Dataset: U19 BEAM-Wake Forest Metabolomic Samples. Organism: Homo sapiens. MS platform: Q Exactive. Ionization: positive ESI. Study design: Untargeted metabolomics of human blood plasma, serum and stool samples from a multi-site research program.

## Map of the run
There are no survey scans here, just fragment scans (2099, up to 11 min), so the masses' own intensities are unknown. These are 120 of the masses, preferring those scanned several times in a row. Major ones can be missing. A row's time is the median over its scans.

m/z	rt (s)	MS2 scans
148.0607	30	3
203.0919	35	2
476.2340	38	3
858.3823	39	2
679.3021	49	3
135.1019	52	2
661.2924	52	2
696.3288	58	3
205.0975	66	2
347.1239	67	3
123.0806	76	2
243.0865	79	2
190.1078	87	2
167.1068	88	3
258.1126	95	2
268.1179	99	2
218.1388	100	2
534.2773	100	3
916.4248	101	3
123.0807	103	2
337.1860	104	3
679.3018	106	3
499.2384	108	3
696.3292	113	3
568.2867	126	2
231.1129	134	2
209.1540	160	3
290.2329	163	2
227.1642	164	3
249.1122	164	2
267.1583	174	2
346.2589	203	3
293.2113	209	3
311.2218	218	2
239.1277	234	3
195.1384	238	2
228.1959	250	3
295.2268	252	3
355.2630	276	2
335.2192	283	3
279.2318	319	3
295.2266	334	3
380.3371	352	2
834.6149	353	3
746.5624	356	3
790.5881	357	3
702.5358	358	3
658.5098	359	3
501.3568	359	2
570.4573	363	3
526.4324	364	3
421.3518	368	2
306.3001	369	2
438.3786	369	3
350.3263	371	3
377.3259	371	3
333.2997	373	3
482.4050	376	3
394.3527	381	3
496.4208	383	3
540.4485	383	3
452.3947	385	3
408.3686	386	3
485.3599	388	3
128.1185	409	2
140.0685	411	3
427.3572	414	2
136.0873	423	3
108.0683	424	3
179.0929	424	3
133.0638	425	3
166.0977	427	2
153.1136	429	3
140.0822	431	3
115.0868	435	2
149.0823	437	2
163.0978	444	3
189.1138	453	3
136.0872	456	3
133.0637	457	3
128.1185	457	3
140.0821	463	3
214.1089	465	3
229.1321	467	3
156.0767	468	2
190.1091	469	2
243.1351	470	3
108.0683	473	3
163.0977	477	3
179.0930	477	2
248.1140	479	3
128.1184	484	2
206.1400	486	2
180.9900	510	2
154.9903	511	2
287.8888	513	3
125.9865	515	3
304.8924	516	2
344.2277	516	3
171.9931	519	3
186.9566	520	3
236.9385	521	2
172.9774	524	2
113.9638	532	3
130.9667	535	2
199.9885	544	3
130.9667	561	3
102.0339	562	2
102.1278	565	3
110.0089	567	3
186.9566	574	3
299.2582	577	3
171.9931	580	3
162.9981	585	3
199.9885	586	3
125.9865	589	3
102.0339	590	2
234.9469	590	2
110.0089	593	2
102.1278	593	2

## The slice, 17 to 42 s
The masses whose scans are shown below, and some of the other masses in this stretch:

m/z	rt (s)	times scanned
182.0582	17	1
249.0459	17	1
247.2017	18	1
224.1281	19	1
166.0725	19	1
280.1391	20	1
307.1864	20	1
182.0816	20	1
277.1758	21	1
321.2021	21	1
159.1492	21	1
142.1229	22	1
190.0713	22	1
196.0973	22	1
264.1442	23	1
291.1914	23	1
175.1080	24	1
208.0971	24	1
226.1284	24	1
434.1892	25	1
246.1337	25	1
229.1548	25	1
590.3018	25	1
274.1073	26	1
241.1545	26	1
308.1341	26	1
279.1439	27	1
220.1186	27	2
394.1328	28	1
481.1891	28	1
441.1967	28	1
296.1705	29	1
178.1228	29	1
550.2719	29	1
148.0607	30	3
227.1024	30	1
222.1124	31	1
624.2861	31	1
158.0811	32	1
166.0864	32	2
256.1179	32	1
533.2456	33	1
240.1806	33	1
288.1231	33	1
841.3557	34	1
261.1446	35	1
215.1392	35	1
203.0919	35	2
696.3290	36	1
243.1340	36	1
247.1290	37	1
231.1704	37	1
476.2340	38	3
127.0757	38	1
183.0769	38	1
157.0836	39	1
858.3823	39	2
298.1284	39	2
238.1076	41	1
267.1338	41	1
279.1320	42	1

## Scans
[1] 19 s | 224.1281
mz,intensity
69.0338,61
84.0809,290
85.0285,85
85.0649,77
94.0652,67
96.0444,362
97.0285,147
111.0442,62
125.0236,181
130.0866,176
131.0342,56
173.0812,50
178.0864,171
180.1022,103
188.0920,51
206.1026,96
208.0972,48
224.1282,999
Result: Tentative composition C12H18NO3+. Estimated probability 0.83.
Annotated peaks:
69.0338 C4H5O+
84.0809 C5H10N+
85.0285 C4H5O2+
85.0649 C5H9O+
94.0652 C6H8N+
96.0444 C5H6NO+
97.0285 C5H5O2+
111.0442 C6H7O2+
125.0236 C6H5O3+ loss of C6H13N
130.0866 C6H12NO2+ loss of C6H6O
178.0864 C10H12NO2+ loss of C2H6O
180.1022 C10H14NO2+ loss of C2H4O
208.0972 C11H14NO3+ loss of CH4
224.1282 C12H18NO3+ precursor

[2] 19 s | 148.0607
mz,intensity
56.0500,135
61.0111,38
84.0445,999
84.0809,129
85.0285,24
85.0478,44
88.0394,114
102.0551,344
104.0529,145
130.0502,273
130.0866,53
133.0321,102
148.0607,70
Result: Composition C5H10NO4+; not identified further. Estimated probability 1.00. Likely class: Carboxylic acids and derivatives. May be an in-source fragment.
Annotated peaks:
56.0500 C3H6N+ loss of C2H4O4
84.0445 C4H6NO+ loss of CH2O2 + H2O
88.0394 C3H6NO2+ loss of C2H4O2
102.0551 C4H8NO2+ loss of CH2O2
130.0502 C5H8NO3+ loss of H2O
148.0607 C5H10NO4+ precursor

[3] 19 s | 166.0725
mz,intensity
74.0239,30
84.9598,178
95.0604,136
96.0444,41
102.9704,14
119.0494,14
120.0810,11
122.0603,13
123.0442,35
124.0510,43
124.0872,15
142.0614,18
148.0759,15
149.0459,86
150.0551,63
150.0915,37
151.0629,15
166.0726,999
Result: C6H8N5O+; most likely C6H7N5O as [M+H]+. No structure assigned.

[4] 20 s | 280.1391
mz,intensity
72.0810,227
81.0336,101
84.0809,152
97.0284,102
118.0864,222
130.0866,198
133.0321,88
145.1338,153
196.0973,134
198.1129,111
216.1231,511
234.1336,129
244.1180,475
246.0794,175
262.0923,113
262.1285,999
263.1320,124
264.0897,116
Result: C11H22NO7+; most likely C11H21NO7 as [M+H]+. No structure assigned. Estimated probability 0.97. Likely class: Carboxylic acids and derivatives.
Annotated peaks:
72.0810 C4H10N+
81.0336 C5H5O+
84.0809 C5H10N+
97.0284 C5H5O2+
118.0864 C5H12NO2+
130.0866 C6H12NO2+
196.0973 C10H14NO3+
198.1129 C10H16NO3+
216.1231 C10H18NO4+ loss of CH2O2 + H2O
234.1336 C10H20NO5+ loss of CH2O2
244.1180 C11H18NO5+ loss of 2 H2O
262.1285 C11H20NO6+ loss of H2O
Chance of each structure for C11H21NO7 [M+H]+:
N-(1-Deoxy-1-fructosyl)valine, CC(C)C(NCC1(O)OC(CO)C(O)C1O)C(=O)O: 15%
CC(C)C(NCC(=O)C(O)C(O)C(O)CO)C(=O)O: 8%
N-(1-deoxy-fructopyranos-1-yl)-valine betaine, CC(C)C(NCC1(O)OCC(O)C(O)C1O)C(=O)O: 7%
other: 70%

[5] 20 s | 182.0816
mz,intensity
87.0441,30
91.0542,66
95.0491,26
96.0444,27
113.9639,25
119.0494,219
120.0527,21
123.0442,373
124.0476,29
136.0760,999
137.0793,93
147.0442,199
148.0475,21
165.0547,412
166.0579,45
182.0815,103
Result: Tyrosine, C9H11NO3, [M+H]+, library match (level 2). SMILES NC(Cc1ccc(O)cc1)C(=O)O. Belongs to Carboxylic acids and derivatives.
Annotated peaks:
91.0542 C7H7+ loss of C2H5NO3
95.0491 C6H7O+ loss of C3H5NO2
119.0494 C8H7O+ loss of CH5NO2
123.0442 C7H7O2+ loss of C2H5NO
136.0760 C8H10NO+ loss of CH2O2
147.0442 C9H7O2+ loss of H2O + NH3
165.0547 C9H9O3+ loss of NH3
182.0815 C9H12NO3+ precursor

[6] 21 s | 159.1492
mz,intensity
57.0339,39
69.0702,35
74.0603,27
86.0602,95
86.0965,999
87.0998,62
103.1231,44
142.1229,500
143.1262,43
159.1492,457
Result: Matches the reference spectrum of C3:0 Cadaverine. Formula C8H18N2O, ion [M+H]+, structure CCC(=O)NCCCCCN.
Annotated peaks:
57.0339 C3H5O+
69.0702 C5H9+ loss of C3H10N2O
74.0603 C3H8NO+ loss of C5H11N
86.0602 C4H8NO+ loss of C4H11N
86.0965 C5H12N+ loss of C3H7NO
103.1231 C5H15N2+ loss of C3H4O
142.1229 C8H16NO+ loss of NH3
159.1492 C8H19N2O+ precursor

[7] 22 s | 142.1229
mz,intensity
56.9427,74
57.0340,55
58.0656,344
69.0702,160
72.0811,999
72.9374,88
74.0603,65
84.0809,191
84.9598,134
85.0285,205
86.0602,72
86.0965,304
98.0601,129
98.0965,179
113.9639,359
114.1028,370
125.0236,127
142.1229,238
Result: Elutes with scan 6, and together they fit one molecule, C8H18N2O, as [M+H]+ there and [M+H-NH3]+ here. So this ion is probably C8H16NO+.
Annotated peaks:
57.0340 C3H5O+ loss of C5H11N
58.0656 C3H8N+ loss of C5H8O
69.0702 C5H9+ loss of C3H7NO
72.0811 C4H10N+ loss of C4H6O
74.0603 C3H8NO+ loss of C5H8
84.0809 C5H10N+ loss of C3H6O
86.0602 C4H8NO+ loss of C4H8
86.0965 C5H12N+ loss of C3H4O
98.0601 C5H8NO+ loss of C3H8
98.0965 C6H12N+ loss of C2H4O
142.1229 C8H16NO+ precursor

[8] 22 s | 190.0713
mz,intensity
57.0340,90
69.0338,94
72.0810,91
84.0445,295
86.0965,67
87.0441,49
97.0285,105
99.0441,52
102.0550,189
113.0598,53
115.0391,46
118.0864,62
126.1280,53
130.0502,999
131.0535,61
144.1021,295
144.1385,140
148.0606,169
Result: [M+H]+ of C7H11NO5; best candidate, uncertain: N-acetyl-dl-glutamic acid, CC(=O)NC(CCC(=O)O)C(=O)O. Estimated probability 0.55. Likely class: Carboxylic acids and derivatives.
Annotated peaks:
57.0340 C3H5O+
69.0338 C4H5O+
72.0810 C4H10N+
84.0445 C4H6NO+
87.0441 C4H7O2+
97.0285 C5H5O2+ loss of C2H7NO3
99.0441 C5H7O2+ loss of C2H5NO3
102.0550 C4H8NO2+ loss of C3H4O3
113.0598 C6H9O2+ loss of CH3NO3
115.0391 C5H7O3+ loss of C2H5NO2
118.0864 C5H12NO2+ loss of C2O3
130.0502 C5H8NO3+ loss of C2H4O2
148.0606 C5H10NO4+ loss of C2H2O
Chance of each structure for C7H11NO5 [M+H]+:
N-acetyl-dl-glutamic acid, CC(=O)NC(CCC(=O)O)C(=O)O: 55%
other: 45%

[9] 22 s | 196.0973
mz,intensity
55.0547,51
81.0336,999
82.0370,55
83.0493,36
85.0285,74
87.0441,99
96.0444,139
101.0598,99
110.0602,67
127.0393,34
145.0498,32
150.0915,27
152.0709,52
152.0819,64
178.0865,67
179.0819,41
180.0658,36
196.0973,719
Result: Composition C10H14NO3+; not identified further. Estimated probability 0.99.
Annotated peaks:
55.0547 C4H7+
81.0336 C5H5O+
85.0285 C4H5O2+
87.0441 C4H7O2+
96.0444 C5H6NO+
101.0598 C5H9O2+ loss of C5H5NO
110.0602 C6H8NO+ loss of C4H6O2
152.0709 C8H10NO2+ loss of C2H4O
178.0865 C10H12NO2+ loss of H2O
196.0973 C10H14NO3+ precursor
Chance of each structure:
1-(furan-2-ylmethyl)pyrrolidine-2-carboxylic acid, O=C(O)C1CCCN1Cc1ccco1 as [M+H]+: 25%
Difurfuryl ether, c1coc(COCc2ccco2)c1 as [M+NH4]+: 7%
other: 68%

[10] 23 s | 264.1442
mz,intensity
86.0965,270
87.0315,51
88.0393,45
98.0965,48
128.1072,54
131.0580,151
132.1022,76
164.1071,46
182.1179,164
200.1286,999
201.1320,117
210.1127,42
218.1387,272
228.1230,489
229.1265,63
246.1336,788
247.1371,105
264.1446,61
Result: Level 3: related to the [M+H]+ ion of a known compound, CC(C)CC(NC(C=O)C(O)C(O)C(O)CO)C(=O)O, with -CH2O (-30.0106 Da). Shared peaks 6, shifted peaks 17. That gives C11H21NO6 ([M+H]+). The scaffold is a hypothesis.
Annotated peaks:
86.0965 C5H12N+
88.0393 C3H6NO2+
98.0965 C6H12N+
128.1072 C7H14NO+
132.1022 C6H14NO2+
164.1071 C10H14NO+
182.1179 C10H16NO2+
200.1286 C10H18NO3+ loss of CH2O2 + H2O
210.1127 C11H16NO3+ loss of 3 H2O
218.1387 C10H20NO4+ loss of CH2O2
228.1230 C11H18NO4+ loss of 2 H2O
246.1336 C11H20NO5+ loss of H2O
264.1446 C11H22NO6+ precursor

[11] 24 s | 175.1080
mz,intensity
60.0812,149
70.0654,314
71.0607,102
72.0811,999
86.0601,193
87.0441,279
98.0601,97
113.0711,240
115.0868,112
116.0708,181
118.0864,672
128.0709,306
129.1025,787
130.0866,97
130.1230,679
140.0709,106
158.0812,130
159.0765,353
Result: [M+H]+ of C7H14N2O3; probably Gly-Val, CC(C)C(NC(=O)CN)C(=O)O or a near isomer. Estimated probability 0.85. Likely class: Carboxylic acids and derivatives.
Annotated peaks:
60.0812 C3H10N+
70.0654 C4H8N+
71.0607 C3H7N2+
72.0811 C4H10N+
86.0601 C4H8NO+ loss of C3H7NO2
87.0441 C4H7O2+ loss of C3H8N2O
98.0601 C5H8NO+ loss of C2H7NO2
113.0711 C5H9N2O+ loss of C2H6O2
115.0868 C5H11N2O+ loss of C2H4O2
116.0708 C5H10NO2+ loss of C2H5NO
118.0864 C5H12NO2+ loss of C2H3NO
128.0709 C6H10NO2+ loss of CH5NO
129.1025 C6H13N2O+ loss of CH2O2
130.0866 C6H12NO2+ loss of CH3NO
140.0709 C7H10NO2+ loss of H2O + NH3
158.0812 C7H12NO3+ loss of NH3
159.0765 C6H11N2O3+ loss of CH4

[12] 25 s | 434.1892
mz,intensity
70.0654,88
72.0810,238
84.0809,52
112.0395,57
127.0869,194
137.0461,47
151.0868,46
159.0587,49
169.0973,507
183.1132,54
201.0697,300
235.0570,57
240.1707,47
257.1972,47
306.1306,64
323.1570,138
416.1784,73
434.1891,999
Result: C17H32N5O4S2+; most likely C17H31N5O4S2 as [M+H]+. No structure assigned. Estimated probability 0.87. Likely class: Carboxylic acids and derivatives.
Annotated peaks:
70.0654 C4H8N+
72.0810 C4H10N+
84.0809 C5H10N+
112.0395 C5H6NO2+
127.0869 C6H11N2O+
151.0868 C8H11N2O+
159.0587 C6H11N2OS+
169.0973 C8H13N2O2+
183.1132 C9H15N2O2+
240.1707 C12H22N3O2+
257.1972 C12H25N4O2+
306.1306 C12H24N3O2S2+
323.1570 C12H27N4O2S2+
416.1784 C17H30N5O3S2+ loss of H2O
434.1891 C17H32N5O4S2+ precursor

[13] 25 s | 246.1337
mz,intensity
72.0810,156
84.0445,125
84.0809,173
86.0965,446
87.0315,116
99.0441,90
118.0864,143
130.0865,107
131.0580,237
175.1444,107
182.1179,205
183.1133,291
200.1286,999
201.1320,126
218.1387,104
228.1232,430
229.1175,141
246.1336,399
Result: Comes out with scan 10, and together they fit one molecule, C11H21NO6, as [M+H]+ there and [M+H-H2O]+ here. So this ion is probably C11H20NO5+.
Annotated peaks:
72.0810 C4H10N+
84.0445 C4H6NO+
84.0809 C5H10N+
86.0965 C5H12N+
99.0441 C5H7O2+
118.0864 C5H12NO2+
130.0865 C6H12NO2+
182.1179 C10H16NO2+ loss of CH2O2 + H2O
200.1286 C10H18NO3+ loss of CH2O2
218.1387 C10H20NO4+ loss of CO
228.1232 C11H18NO4+ loss of H2O
246.1336 C11H20NO5+ precursor

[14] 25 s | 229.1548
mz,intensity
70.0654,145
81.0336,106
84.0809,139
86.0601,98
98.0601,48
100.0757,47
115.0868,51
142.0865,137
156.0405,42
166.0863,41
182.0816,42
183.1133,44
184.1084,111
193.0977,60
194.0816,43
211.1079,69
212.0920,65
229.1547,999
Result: C11H21N2O3+; most likely C11H20N2O3 as [M+H]+. No structure assigned. Estimated probability 0.72.
Annotated peaks:
70.0654 C4H8N+
81.0336 C5H5O+
84.0809 C5H10N+
86.0601 C4H8NO+
98.0601 C5H8NO+
100.0757 C5H10NO+
115.0868 C5H11N2O+
142.0865 C7H12NO2+ loss of C4H9NO
166.0863 C9H12NO2+
183.1133 C9H15N2O2+ loss of C2H6O
229.1547 C11H21N2O3+ precursor

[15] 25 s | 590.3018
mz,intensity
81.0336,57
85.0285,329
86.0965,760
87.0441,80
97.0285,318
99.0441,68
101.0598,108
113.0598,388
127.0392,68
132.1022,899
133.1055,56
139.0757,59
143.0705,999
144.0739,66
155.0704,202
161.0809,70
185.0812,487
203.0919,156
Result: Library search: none. Ranked ion formulas (unconfirmed): C24H48NO15+ 0.67. Assuming C24H48NO15+: peaks explained: 203.0919 C9H15O5+, 185.0812 C9H13O4+, 161.0809 C7H13O4+, 155.0704 C8H11O3+, 143.0705 C7H11O3+, 139.0757 C8H11O2+, 127.0392 C6H7O3+, 113.0598 C6H9O2+, 101.0598 C5H9O2+, 99.0441 C5H7O2+, 97.0285 C5H5O2+, 87.0441 C4H7O2+, 85.0285 C4H5O2+, 81.0336 C5H5O+.

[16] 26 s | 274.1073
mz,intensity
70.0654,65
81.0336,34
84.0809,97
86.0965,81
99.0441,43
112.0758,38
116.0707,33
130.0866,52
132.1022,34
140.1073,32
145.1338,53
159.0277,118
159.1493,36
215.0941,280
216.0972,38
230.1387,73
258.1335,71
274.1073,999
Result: Tentative composition C15H16NO4+.

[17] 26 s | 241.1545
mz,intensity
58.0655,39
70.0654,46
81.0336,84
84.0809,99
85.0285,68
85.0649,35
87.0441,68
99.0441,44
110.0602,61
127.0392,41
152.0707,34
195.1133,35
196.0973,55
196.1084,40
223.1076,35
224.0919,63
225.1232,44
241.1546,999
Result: Tentative composition C12H21N2O3+. Estimated probability 0.86.
Annotated peaks:
58.0655 C3H8N+
70.0654 C4H8N+
81.0336 C5H5O+
84.0809 C5H10N+
85.0285 C4H5O2+
85.0649 C5H9O+
87.0441 C4H7O2+
99.0441 C5H7O2+
110.0602 C6H8NO+
127.0392 C6H7O3+
152.0707 C8H10NO2+ loss of C4H11NO
195.1133 C10H15N2O2+ loss of C2H6O
196.0973 C10H14NO3+ loss of C2H7N
225.1232 C11H17N2O3+ loss of CH4
241.1546 C12H21N2O3+ precursor

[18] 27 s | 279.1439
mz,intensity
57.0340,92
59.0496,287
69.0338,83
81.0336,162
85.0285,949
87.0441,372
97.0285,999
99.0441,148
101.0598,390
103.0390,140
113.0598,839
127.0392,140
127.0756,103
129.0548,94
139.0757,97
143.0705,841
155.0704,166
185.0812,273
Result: Tentative composition C12H23O7+. Another ion of the same compound would help confirm this. Estimated probability 0.79.
Annotated peaks:
57.0340 C3H5O+
59.0496 C3H7O+
69.0338 C4H5O+
81.0336 C5H5O+
85.0285 C4H5O2+
87.0441 C4H7O2+
97.0285 C5H5O2+
99.0441 C5H7O2+
101.0598 C5H9O2+
103.0390 C4H7O3+
113.0598 C6H9O2+
127.0392 C6H7O3+
127.0756 C7H11O2+
129.0548 C6H9O3+
139.0757 C8H11O2+
143.0705 C7H11O3+
185.0812 C9H13O4+

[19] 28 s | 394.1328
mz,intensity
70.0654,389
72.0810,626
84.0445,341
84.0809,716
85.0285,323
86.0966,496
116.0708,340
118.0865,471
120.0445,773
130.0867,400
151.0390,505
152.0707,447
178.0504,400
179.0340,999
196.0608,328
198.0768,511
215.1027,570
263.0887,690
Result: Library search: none. Ranked ion formulas (unconfirmed): C13H25NNaO11+ 0.22; C19H24NO6S+ 0.17. Small ions: 152.0707 C8H10NO2+, 130.0867 C6H12NO2+, 118.0865 C5H12NO2+, 116.0708 C5H10NO2+, 86.0966 C5H12N+, 85.0285 C4H5O2+, 84.0809 C5H10N+, 84.0445 C4H6NO+, 72.0810 C4H10N+, 70.0654 C4H8N+.

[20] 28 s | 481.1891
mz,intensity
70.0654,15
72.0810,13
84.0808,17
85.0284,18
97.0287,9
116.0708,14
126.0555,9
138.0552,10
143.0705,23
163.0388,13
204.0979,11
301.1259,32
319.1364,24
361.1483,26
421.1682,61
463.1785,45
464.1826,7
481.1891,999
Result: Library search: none. No confident formula. Neutral losses: H2O to 463.1785, C2H4O2 to 421.1682, C6H10O5 to 319.1364, C6H12O6 to 301.1259. Small ions: 143.0705 C7H11O3+, 138.0552 C7H8NO2+, 126.0555 C6H8NO2+, 116.0708 C5H10NO2+, 97.0287 C5H5O2+, 85.0284 C4H5O2+, 84.0808 C5H10N+, 72.0810 C4H10N+, 70.0654 C4H8N+.

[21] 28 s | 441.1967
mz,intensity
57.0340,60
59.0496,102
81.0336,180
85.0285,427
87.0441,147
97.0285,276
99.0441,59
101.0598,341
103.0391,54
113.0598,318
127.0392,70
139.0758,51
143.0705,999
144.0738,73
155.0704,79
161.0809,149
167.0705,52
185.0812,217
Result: Composition C18H33O12+; not identified further. Estimated probability 0.92.
Annotated peaks:
57.0340 C3H5O+
59.0496 C3H7O+
81.0336 C5H5O+
85.0285 C4H5O2+
87.0441 C4H7O2+
97.0285 C5H5O2+
99.0441 C5H7O2+
101.0598 C5H9O2+
103.0391 C4H7O3+
113.0598 C6H9O2+
127.0392 C6H7O3+
139.0758 C8H11O2+
143.0705 C7H11O3+
155.0704 C8H11O3+
161.0809 C7H13O4+
167.0705 C9H11O3+
185.0812 C9H13O4+

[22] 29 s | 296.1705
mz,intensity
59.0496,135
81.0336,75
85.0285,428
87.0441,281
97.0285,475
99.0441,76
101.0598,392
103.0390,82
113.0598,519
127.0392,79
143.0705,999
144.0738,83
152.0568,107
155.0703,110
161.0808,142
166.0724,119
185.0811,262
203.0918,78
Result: C12H26NO7+; most likely C12H22O7 as [M+NH4]+. No structure assigned. Estimated probability 0.89.
Annotated peaks:
59.0496 C3H7O+
81.0336 C5H5O+
85.0285 C4H5O2+
87.0441 C4H7O2+
97.0285 C5H5O2+
99.0441 C5H7O2+
101.0598 C5H9O2+
103.0390 C4H7O3+
113.0598 C6H9O2+
127.0392 C6H7O3+
143.0705 C7H11O3+
155.0703 C8H11O3+
161.0808 C7H13O4+
185.0811 C9H13O4+
203.0918 C9H15O5+

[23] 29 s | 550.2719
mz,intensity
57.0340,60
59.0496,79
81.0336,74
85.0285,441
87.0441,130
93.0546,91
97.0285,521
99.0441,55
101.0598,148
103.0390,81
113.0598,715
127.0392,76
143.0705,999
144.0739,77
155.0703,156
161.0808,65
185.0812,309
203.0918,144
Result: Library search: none. No confident formula. Small ions: 155.0703 C8H11O3+, 143.0705 C7H11O3+, 127.0392 C6H7O3+, 113.0598 C6H9O2+, 103.0390 C4H7O3+, 101.0598 C5H9O2+, 99.0441 C5H7O2+, 97.0285 C5H5O2+, 93.0546 C3H9O3+, 87.0441 C4H7O2+, 85.0285 C4H5O2+, 81.0336 C5H5O+, 59.0496 C3H7O+, 57.0340 C3H5O+.

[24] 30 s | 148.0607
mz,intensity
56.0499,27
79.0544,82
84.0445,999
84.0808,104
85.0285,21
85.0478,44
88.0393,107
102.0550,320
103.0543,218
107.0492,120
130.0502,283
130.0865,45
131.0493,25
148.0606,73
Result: Composition C5H10NO4+; not identified further. Estimated probability 1.00. Likely class: Carboxylic acids and derivatives.
Annotated peaks:
84.0445 C4H6NO+ loss of CH2O2 + H2O
88.0393 C3H6NO2+ loss of C2H4O2
102.0550 C4H8NO2+ loss of CH2O2
130.0502 C5H8NO3+ loss of H2O
148.0606 C5H10NO4+ precursor

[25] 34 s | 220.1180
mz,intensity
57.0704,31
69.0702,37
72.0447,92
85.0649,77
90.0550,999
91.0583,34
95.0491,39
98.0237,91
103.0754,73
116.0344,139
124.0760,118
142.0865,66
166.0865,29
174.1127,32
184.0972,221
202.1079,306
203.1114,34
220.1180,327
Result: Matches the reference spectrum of pantothenic acid. Formula C9H17NO5, ion [M+H]+, structure C(CC(=O)O)NC(=O)C(O)C(C)(C)CO. (Organooxygen compounds).
Annotated peaks:
57.0704 C4H9+
69.0702 C5H9+
72.0447 C3H6NO+
85.0649 C5H9O+
90.0550 C3H8NO2+
95.0491 C6H7O+
98.0237 C4H4NO2+
103.0754 C5H11O2+
116.0344 C4H6NO3+
124.0760 C7H10NO+
142.0865 C7H12NO2+ loss of C2H6O3
166.0865 C9H12NO2+ loss of 3 H2O
174.1127 C8H16NO3+ loss of CH2O2
184.0972 C9H14NO3+ loss of 2 H2O
202.1079 C9H16NO4+ loss of H2O
220.1180 C9H18NO5+ precursor

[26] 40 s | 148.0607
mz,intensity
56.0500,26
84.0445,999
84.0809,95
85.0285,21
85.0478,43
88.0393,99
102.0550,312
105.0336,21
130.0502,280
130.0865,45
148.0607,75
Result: [M+H]+ of glutamic acid (C5H9NO4); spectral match. NC(CCC(=O)O)C(=O)O A positional isomer or stereoisomer could give the same spectrum. Class: Organic acids and derivatives / Carboxylic acids and derivatives.
Annotated peaks:
56.0500 C3H6N+ loss of C2H4O4
84.0445 C4H6NO+ loss of CH2O2 + H2O
85.0285 C4H5O2+ loss of CH5NO2
102.0550 C4H8NO2+ loss of CH2O2
130.0502 C5H8NO3+ loss of H2O
148.0607 C5H10NO4+ precursor

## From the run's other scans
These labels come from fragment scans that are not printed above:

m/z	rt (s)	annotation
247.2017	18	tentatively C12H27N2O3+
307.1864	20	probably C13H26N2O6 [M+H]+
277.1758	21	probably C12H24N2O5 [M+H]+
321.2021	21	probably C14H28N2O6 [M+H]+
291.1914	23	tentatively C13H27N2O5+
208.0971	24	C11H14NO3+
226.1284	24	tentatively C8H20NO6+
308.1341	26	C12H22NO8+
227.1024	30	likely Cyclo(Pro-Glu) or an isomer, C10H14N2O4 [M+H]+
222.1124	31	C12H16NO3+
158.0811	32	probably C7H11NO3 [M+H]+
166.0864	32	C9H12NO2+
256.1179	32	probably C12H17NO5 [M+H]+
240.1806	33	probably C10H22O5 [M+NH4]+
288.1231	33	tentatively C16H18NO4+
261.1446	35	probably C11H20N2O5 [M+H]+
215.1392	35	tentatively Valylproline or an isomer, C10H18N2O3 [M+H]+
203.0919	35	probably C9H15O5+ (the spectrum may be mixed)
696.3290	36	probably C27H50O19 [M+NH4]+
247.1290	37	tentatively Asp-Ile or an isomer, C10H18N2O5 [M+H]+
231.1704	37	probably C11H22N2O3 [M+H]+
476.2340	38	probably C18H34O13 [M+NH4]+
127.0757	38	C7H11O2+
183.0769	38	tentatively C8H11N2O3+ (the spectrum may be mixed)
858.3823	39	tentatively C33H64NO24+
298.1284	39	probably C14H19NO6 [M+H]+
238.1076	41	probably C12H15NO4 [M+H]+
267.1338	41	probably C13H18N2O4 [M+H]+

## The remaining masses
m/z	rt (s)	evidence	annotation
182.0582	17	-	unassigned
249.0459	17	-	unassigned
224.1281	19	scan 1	tentatively C12H18NO3+
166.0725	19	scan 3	probably C6H7N5O [M+H]+
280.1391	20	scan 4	probably C11H21NO7 [M+H]+
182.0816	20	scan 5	putatively Tyrosine, C9H11NO3 [M+H]+
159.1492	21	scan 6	putatively C3:0 Cadaverine, C8H18N2O [M+H]+
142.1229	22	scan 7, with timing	probably [M+H-NH3]+ of the molecule that gives 159.1492 (putatively C3:0 Cadaverine)
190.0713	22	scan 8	tentatively N-acetyl-dl-glutamic acid, C7H11NO5 [M+H]+
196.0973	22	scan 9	C10H14NO3+
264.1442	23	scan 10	probably C11H21NO6 [M+H]+
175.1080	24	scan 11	likely Gly-Val or an isomer, C7H14N2O3 [M+H]+
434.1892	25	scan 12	probably C17H31N5O4S2 [M+H]+
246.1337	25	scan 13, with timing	probably [M+H-H2O]+ of the molecule that gives 264.1442 (C11H21NO6)
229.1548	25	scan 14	probably C11H20N2O3 [M+H]+
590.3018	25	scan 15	unassigned
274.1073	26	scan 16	tentatively C15H16NO4+
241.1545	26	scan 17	tentatively C12H21N2O3+
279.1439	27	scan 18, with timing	probably [M+H]+ of the molecule that gives 296.1705 (C12H22O7)
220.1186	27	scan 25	putatively pantothenic acid, C9H17NO5 [M+H]+
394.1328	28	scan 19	unassigned
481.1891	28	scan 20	unassigned
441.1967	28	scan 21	C18H33O12+
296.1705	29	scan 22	probably C12H22O7 [M+NH4]+
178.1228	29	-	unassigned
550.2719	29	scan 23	unassigned
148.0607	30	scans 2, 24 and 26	putatively glutamic acid, C5H9NO4 [M+H]+
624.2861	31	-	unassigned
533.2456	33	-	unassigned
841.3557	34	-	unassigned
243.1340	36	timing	probably [M+H-H2O]+ of the molecule that gives 261.1446 (C11H20N2O5)
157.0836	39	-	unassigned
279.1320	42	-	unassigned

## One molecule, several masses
- At 21 s, 2 masses probably come from one molecule, putatively C3:0 Cadaverine (C8H18N2O): 159.1492 [M+H]+ and 142.1229 [M+H-NH3]+.
- At 23 s, 2 masses probably come from one molecule, C11H21NO6: 264.1442 [M+H]+ and 246.1337 [M+H-H2O]+.
- At 29 s, 2 masses probably come from one molecule, C12H22O7: 296.1705 [M+NH4]+ and 279.1439 [M+H]+.
- At 35 s, 2 masses probably come from one molecule, C11H20N2O5: 261.1446 [M+H]+ and 243.1340 [M+H-H2O]+.